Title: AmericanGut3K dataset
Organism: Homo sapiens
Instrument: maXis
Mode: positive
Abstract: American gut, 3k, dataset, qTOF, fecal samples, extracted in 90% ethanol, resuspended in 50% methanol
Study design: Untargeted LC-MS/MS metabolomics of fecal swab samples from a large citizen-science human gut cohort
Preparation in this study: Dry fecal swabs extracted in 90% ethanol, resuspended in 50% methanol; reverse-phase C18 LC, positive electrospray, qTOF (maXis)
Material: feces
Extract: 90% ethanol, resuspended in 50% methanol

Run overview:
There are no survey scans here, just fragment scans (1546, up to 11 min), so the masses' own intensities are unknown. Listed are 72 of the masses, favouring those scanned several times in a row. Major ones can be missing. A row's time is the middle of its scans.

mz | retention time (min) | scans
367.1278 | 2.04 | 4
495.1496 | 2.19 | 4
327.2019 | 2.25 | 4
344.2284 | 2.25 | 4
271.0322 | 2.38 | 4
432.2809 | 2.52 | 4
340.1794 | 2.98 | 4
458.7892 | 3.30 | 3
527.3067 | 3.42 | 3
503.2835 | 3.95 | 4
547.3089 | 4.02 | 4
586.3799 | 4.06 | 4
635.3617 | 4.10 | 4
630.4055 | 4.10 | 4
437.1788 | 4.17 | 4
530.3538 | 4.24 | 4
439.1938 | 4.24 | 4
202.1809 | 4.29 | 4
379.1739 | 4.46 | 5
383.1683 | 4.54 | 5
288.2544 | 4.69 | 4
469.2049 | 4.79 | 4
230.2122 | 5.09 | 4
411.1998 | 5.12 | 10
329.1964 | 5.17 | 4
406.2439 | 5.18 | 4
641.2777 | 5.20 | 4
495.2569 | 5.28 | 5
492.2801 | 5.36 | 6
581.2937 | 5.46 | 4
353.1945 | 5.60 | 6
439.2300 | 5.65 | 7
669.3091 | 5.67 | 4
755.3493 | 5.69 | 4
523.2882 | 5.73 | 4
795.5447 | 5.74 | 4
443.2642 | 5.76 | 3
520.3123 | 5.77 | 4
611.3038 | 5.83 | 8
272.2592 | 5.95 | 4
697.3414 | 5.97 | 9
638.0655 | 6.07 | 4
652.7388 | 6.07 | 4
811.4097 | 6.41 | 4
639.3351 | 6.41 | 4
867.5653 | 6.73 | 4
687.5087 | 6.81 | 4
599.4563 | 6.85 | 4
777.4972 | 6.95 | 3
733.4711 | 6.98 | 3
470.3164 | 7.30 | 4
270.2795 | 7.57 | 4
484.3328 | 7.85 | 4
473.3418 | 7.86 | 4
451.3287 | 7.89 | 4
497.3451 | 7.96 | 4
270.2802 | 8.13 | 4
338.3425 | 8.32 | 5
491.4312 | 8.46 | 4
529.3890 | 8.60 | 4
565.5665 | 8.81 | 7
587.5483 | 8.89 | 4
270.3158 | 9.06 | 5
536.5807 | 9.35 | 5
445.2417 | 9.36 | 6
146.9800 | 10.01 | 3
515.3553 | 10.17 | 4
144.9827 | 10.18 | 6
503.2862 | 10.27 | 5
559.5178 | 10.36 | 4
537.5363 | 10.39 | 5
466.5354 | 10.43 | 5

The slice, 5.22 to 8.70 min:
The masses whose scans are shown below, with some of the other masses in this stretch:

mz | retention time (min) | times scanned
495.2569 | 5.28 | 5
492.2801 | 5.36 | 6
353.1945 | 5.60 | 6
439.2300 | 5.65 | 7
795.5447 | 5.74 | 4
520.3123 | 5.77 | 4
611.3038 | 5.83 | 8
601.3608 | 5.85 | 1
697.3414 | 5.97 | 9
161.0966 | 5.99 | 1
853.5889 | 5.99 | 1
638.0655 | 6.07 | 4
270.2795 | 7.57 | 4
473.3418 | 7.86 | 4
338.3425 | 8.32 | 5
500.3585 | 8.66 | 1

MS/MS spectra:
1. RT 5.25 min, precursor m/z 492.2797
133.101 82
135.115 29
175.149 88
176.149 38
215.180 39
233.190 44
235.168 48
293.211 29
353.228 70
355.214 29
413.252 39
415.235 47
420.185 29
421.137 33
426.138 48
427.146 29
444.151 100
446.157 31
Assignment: The ion is C23H42NO10+. A better scan would help confirm this.

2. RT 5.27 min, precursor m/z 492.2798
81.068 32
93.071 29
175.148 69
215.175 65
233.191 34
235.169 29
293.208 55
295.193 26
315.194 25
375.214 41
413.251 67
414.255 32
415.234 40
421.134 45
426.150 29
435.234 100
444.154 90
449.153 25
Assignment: The ion is C23H42NO10+. A better scan would help confirm this. Much of the strong signal is not assigned to this ion.

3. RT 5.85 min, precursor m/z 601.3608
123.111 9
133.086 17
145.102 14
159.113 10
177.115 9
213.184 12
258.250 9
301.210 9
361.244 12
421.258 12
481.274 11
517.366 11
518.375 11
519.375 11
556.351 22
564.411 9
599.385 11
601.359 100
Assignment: By mass alone: 145.102 C11H13+.

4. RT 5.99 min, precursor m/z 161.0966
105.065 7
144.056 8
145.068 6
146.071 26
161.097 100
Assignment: Ion C11H13O+, likely [M+H]+ of C11H12O; structure open.

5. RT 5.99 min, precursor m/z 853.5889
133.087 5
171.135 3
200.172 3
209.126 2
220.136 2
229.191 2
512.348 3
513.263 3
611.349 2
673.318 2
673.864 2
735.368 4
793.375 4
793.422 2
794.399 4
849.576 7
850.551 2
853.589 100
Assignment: Tentative composition C42H86NaO15+. Another ion of the same compound would help confirm this.

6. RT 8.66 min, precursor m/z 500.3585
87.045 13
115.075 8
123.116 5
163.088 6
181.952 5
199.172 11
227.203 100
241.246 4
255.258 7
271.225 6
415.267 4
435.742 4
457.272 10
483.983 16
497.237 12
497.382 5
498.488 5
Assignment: By mass alone: 123.116 C9H15+, 87.045 C4H7O2+.

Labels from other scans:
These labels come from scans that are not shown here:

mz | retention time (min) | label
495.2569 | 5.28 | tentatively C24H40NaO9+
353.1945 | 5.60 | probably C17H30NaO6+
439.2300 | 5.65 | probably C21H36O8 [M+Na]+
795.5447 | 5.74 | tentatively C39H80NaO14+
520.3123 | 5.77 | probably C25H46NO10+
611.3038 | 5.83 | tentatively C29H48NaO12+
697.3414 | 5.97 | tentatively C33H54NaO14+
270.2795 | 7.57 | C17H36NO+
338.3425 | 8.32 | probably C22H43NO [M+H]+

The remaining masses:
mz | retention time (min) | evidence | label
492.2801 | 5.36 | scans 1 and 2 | probably C23H42NO10+
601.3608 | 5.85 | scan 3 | unknown
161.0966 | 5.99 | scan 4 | probably C11H12O [M+H]+
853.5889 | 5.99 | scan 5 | tentatively C42H86NaO15+
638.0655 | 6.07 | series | likely an ethoxylated polymer, in a series 44.026 Da apart in neutral mass
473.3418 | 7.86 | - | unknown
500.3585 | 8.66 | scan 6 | unknown